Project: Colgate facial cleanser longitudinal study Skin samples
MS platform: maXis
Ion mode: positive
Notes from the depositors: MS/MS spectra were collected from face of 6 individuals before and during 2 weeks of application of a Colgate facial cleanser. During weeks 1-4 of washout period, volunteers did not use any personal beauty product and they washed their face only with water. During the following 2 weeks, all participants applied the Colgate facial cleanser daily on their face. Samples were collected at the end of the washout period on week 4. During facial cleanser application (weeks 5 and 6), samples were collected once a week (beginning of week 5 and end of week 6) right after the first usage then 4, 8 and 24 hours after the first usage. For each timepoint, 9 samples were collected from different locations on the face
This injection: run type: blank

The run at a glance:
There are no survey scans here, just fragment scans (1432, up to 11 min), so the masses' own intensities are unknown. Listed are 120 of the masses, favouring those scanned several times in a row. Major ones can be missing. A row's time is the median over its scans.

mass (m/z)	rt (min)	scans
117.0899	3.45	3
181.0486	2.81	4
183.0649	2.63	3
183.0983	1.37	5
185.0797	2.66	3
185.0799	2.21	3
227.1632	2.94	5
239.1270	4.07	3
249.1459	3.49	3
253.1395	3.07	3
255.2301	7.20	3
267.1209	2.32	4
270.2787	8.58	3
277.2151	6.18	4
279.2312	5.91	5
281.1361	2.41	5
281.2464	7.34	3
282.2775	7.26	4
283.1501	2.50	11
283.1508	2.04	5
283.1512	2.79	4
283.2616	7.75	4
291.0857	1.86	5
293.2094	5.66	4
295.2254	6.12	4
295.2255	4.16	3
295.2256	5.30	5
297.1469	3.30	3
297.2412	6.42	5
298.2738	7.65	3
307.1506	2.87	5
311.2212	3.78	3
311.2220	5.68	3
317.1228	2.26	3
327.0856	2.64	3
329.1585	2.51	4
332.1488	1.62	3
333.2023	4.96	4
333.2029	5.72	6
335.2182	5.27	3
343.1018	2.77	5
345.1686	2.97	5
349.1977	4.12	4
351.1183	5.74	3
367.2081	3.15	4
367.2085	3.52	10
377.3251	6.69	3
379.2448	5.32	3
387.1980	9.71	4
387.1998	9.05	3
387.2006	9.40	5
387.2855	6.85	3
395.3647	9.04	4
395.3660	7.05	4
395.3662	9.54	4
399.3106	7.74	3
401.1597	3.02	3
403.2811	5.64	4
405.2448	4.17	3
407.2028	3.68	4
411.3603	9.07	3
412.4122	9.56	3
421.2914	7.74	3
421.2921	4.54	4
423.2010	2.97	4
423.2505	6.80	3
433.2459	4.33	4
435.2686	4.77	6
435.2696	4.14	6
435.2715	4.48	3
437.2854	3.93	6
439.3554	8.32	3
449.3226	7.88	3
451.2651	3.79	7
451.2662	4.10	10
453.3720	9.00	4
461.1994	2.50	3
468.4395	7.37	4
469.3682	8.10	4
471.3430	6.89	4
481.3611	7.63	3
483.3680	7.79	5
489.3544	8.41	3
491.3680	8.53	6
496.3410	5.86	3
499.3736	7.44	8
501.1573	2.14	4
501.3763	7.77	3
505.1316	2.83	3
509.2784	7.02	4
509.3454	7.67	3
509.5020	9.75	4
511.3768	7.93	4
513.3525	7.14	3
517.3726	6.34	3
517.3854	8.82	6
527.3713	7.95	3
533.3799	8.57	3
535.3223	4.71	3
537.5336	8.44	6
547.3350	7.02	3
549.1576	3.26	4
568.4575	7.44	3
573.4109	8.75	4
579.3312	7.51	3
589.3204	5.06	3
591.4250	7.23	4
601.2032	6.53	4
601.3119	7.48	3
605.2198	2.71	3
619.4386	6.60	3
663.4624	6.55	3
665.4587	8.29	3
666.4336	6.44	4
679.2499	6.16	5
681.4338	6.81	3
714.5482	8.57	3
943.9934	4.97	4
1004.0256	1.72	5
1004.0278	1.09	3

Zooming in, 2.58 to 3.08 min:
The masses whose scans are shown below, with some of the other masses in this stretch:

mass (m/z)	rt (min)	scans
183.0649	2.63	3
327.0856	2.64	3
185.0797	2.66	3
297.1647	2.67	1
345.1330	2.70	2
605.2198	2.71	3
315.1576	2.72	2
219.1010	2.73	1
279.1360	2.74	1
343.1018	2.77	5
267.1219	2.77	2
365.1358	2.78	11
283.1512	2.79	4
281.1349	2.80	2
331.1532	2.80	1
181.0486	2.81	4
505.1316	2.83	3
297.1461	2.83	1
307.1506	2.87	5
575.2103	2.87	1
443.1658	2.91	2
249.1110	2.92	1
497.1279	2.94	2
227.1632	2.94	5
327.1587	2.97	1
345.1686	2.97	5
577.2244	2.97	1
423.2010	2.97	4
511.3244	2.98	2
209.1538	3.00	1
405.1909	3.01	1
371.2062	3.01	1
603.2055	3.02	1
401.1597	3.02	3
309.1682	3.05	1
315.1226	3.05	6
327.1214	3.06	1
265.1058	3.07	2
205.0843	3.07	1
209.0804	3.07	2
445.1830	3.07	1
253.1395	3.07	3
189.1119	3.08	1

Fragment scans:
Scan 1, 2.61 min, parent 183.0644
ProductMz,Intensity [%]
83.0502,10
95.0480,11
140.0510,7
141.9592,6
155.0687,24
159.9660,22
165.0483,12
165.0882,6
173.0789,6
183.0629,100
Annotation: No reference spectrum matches. Formula: undetermined. Mass differences fit CO to 155.0687. By mass alone: 83.0502 C5H7O+.

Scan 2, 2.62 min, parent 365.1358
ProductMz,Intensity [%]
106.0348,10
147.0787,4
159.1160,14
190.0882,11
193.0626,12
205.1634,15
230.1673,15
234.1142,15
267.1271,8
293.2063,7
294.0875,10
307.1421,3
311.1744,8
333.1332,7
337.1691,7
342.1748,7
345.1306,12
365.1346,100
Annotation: Tentative composition C20H22NaO5+. This ion alone may not settle the call.

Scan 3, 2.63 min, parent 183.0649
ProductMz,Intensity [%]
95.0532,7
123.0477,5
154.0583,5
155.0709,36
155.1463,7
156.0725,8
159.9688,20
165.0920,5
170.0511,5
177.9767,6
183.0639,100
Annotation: The ion is C9H11O4+. A better scan would help confirm this.

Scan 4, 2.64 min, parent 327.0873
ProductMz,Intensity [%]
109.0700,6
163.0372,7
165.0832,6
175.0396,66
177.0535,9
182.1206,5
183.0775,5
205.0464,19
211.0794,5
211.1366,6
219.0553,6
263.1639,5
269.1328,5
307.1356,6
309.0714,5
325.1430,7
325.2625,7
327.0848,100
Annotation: The ion is C18H15O6+. A better scan would help confirm this.
Peaks:
  175.0396 C10H7O3+
  177.0535 C10H9O3+
  327.0848 precursor

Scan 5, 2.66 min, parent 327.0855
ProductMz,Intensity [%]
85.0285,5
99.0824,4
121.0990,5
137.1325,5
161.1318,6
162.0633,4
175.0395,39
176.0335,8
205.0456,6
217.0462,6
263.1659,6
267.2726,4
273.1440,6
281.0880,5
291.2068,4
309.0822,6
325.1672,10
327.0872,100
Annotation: Tentative composition C18H15O6+.

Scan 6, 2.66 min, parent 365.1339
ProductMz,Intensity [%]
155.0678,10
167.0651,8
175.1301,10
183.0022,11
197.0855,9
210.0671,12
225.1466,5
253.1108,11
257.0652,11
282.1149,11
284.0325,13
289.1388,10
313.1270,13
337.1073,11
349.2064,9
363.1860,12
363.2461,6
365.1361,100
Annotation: Tentative composition C20H22NaO5+. This ion alone may not settle the call.

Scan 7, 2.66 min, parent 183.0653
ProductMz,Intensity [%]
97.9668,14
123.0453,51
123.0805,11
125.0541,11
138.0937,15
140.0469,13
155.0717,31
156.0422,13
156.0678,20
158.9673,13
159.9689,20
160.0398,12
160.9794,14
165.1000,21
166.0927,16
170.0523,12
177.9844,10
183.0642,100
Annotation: C9H11O4+; most likely C9H10O4 as [M+H]+. No structure assigned.

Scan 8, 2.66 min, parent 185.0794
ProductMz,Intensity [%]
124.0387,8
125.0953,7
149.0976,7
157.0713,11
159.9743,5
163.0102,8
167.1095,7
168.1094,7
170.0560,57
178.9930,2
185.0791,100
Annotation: C9H13O4+; most likely C9H12O4 as [M+H]+. No structure assigned. A better scan would help confirm this.
Candidates for C9H12O4 [M+H]+, with the chance of each:
  ubiquinol-0, COc1c(O)cc(C)c(O)c1OC: 0.16
  2,3,5-trimethoxyphenol, COc1cc(O)c(OC)c(OC)c1: 0.06
  3,4,5-Trimethoxyphenol, COc1cc(O)cc(OC)c1OC: 0.05
  2,4,5-trimethoxyphenol, COc1cc(OC)c(OC)cc1O: 0.04
  something else: 0.69

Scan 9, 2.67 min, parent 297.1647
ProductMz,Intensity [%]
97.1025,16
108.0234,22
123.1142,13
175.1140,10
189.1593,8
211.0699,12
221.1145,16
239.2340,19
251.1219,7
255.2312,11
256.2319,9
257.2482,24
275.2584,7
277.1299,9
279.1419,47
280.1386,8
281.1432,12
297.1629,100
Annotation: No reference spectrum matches. Formula: undetermined. Mass differences fit NH3 to 280.1386, C2H6O to 251.1219.

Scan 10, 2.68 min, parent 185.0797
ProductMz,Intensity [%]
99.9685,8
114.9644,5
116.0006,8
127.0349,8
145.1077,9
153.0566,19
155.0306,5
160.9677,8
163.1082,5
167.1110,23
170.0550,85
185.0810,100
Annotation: The ion is C9H13O4+. A better scan would help confirm this. Much of the strong signal is not assigned to this ion.

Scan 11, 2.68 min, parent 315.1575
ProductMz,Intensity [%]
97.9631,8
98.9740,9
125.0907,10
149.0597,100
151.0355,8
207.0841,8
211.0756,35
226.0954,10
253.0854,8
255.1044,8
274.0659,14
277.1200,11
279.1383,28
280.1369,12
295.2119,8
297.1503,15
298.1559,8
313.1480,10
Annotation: C19H23O4+; most likely C19H22O4 as [M+H]+. No structure assigned.
Peaks:
  149.0597 C9H9O2+
  211.0756 C14H11O2+
  253.0854 C16H13O3+
  279.1383 C19H19O2+ loss of 2 H2O
  297.1503 C19H21O3+ loss of H2O

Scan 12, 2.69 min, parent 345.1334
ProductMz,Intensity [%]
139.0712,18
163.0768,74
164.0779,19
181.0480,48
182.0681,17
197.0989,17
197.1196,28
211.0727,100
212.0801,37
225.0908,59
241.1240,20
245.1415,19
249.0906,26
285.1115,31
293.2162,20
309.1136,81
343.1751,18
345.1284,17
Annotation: The ion is C19H21O6+. A better scan would help confirm this. Much of the strong signal is not assigned to this ion.

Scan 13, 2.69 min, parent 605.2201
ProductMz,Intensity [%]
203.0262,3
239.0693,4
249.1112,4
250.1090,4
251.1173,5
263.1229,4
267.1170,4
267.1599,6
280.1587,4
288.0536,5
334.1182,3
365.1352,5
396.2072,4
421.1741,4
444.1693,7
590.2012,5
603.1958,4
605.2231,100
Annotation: Tentative composition C28H38NaO13+. A better scan would help confirm this.
Peaks:
  263.1229 C13H20NaO4+
  267.1170 C21H15+
  267.1599 C15H23O4+
  365.1352 C20H22NaO5+
  605.2231 precursor

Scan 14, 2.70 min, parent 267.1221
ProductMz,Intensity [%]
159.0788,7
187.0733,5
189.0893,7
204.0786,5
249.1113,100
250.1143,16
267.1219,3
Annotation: C14H19O5+; most likely C14H18O5 as [M+H]+. No structure assigned. A better scan would help confirm this.
Peaks:
  189.0893 C12H13O2+ loss of C2H6O3
  249.1113 C14H17O4+ loss of H2O
  267.1219 precursor

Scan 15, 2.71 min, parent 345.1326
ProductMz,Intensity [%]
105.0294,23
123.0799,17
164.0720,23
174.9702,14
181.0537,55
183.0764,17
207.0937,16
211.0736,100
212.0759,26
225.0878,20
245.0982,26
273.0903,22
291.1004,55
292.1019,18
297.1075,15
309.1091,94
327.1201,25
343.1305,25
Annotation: C19H21O6+; most likely C19H20O6 as [M+H]+. No structure assigned. Much of the strong signal is not assigned to this ion.

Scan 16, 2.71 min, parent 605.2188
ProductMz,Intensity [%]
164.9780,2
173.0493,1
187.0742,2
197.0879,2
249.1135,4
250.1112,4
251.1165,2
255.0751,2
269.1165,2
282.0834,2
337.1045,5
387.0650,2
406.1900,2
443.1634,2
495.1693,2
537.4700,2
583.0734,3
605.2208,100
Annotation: [M+Na]+ of C28H38O13; a weak lead is Lyoniresinol 9'-glucoside, COc1cc(C2c3c(cc(OC)c(O)c3OC)CC(CO)C2COC2OC(CO)C(O)C(O)C2O)cc(OC)c1O or something close to it.
Peaks:
  187.0742 C12H11O2+
  249.1135 C14H17O4+
  337.1045 C18H18NaO5+
  387.0650 C17H16NaO9+
  443.1634 C22H28NaO8+
  605.2208 precursor

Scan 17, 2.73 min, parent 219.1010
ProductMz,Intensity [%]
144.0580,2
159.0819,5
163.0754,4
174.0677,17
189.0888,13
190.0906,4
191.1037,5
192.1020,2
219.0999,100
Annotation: The ion is C13H15O3+. A better scan would help confirm this.

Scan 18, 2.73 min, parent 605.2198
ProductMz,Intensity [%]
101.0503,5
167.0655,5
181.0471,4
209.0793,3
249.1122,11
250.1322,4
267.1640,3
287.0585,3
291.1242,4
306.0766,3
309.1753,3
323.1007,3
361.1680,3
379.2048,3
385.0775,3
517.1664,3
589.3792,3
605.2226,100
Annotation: [M+Na]+ of C28H38O13; a weak lead is Lyoniresinol 9'-glucoside, COc1cc(C2c3c(cc(OC)c(O)c3OC)CC(CO)C2COC2OC(CO)C(O)C(O)C2O)cc(OC)c1O or something close to it.
Peaks:
  181.0471 C7H10NaO4+
  249.1122 C14H17O4+
  287.0585 C8H15O11+
  291.1242 C16H19O5+
  361.1680 C13H29O11+
  385.0775 C16H17O11+
  605.2226 precursor

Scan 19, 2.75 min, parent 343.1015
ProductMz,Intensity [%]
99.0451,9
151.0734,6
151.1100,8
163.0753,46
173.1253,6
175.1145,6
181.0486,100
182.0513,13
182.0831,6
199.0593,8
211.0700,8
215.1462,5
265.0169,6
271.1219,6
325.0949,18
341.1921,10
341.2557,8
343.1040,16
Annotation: C15H19O9+; most likely C15H18O9 as [M+H]+. No structure assigned. A better scan would help confirm this.
Peaks:
  99.0451 C5H7O2+
  163.0753 C10H11O2+
  181.0486 C9H9O4+
  199.0593 C9H11O5+
  343.1040 precursor

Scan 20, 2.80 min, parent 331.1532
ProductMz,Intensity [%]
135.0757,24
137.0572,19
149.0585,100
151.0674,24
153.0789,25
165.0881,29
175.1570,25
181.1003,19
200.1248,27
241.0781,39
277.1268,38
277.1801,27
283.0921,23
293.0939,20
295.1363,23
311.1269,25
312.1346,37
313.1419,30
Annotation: The ion is C19H23O5+. A better scan would help confirm this. Much of the strong signal is not assigned to this ion.

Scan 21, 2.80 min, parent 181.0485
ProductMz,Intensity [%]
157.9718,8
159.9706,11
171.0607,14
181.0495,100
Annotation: Tentative composition C9H9O4+. A better scan would help confirm this.

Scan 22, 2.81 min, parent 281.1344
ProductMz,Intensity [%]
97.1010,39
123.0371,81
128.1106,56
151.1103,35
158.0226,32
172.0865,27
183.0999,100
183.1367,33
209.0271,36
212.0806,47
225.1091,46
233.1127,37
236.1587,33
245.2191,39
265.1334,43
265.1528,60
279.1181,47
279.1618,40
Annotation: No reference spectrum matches. Formula: undetermined. By mass alone: 97.1010 C7H13+.

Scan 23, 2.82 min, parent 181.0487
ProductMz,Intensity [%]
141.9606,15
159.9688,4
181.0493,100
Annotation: Tentative composition C9H9O4+. A better scan would help confirm this.

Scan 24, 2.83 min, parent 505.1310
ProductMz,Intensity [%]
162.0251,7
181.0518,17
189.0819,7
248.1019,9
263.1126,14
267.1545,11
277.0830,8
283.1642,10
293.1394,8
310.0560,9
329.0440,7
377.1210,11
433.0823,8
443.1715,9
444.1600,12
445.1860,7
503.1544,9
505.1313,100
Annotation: Tentative composition C22H26NaO12+. A better scan would help confirm this.

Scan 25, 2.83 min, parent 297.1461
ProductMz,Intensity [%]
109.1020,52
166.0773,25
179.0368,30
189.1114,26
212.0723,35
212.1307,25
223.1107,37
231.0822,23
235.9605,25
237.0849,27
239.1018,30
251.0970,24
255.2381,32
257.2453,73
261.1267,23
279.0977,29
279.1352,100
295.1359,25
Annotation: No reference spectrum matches. Formula: undetermined. Mass differences fit H2O to 279.1352, 2 H2O to 261.1267. By mass alone: 109.1020 C8H13+.

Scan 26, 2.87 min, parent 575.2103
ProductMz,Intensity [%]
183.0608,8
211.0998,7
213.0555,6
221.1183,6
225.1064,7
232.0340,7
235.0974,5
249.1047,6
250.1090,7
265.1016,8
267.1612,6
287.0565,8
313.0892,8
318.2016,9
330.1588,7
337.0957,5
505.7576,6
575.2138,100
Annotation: Tentative composition C27H36NaO12+. A better scan would help confirm this.
Peaks:
  213.0555 C13H9O3+
  221.1183 C13H17O3+
  235.0974 C13H15O4+
  265.1016 C21H13+
  287.0565 C15H11O6+
  575.2138 precursor

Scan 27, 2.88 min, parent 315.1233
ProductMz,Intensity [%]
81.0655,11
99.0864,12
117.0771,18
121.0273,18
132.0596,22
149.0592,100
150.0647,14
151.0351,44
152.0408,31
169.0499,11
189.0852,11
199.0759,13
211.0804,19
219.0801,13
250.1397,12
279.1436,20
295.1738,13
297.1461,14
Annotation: Tentative composition C18H19O5+. A better scan would help confirm this. Much of the strong signal is not assigned to this ion.

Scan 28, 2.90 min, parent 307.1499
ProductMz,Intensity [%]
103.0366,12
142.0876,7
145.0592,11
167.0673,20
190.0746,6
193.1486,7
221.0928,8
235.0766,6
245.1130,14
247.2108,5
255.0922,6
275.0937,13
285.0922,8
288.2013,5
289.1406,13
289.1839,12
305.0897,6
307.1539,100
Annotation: Tentative composition C15H24NaO5+. A better scan would help confirm this.

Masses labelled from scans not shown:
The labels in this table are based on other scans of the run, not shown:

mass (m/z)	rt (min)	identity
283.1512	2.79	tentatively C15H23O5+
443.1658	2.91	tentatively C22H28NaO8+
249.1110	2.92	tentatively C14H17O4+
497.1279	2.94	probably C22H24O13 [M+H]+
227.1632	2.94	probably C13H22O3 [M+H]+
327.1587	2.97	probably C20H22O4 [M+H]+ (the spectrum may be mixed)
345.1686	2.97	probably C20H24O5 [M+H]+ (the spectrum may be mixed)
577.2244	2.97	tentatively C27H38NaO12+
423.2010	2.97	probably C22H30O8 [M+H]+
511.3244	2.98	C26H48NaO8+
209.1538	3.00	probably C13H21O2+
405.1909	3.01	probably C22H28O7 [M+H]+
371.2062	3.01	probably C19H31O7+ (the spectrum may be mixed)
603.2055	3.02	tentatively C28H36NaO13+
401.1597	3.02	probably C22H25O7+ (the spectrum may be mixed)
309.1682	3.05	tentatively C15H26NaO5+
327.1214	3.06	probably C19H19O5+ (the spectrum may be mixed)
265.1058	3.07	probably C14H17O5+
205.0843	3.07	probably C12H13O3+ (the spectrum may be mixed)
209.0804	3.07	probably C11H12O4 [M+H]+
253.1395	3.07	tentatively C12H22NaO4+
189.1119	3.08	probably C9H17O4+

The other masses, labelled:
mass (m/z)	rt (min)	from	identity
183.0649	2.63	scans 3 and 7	probably C9H10O4 [M+H]+
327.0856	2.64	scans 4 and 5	probably C18H15O6+
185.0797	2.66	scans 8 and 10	probably C9H12O4 [M+H]+
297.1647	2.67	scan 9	not assigned
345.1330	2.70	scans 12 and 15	probably C19H20O6 [M+H]+ (the spectrum may be mixed)
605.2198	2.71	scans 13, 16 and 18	tentatively Lyoniresinol 9'-glucoside or an isomer, C28H38O13 [M+Na]+
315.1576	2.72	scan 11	probably C19H22O4 [M+H]+
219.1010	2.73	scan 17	probably C13H15O3+
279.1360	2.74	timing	probably [M+H-2H2O]+ of the molecule that gives 315.1576 (C19H22O4)
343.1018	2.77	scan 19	probably C15H18O9 [M+H]+
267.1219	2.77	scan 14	probably C14H18O5 [M+H]+
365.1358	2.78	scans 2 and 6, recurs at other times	tentatively C20H22NaO5+ (perhaps background, or a peak's tail)
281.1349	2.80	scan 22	not assigned
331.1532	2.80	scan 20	probably C19H23O5+ (the spectrum may be mixed)
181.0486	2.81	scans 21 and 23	tentatively C9H9O4+
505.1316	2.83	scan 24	tentatively C22H26NaO12+
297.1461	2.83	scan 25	not assigned
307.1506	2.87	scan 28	tentatively C15H24NaO5+
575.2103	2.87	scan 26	tentatively C27H36NaO12+
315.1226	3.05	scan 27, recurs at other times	tentatively C18H19O5+ (the spectrum may be mixed) (perhaps background, or a peak's tail)
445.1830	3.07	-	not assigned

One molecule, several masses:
- At 2.72 min, 2 masses probably come from one molecule, C19H22O4: 315.1576 [M+H]+ and 279.1360 [M+H-2H2O]+.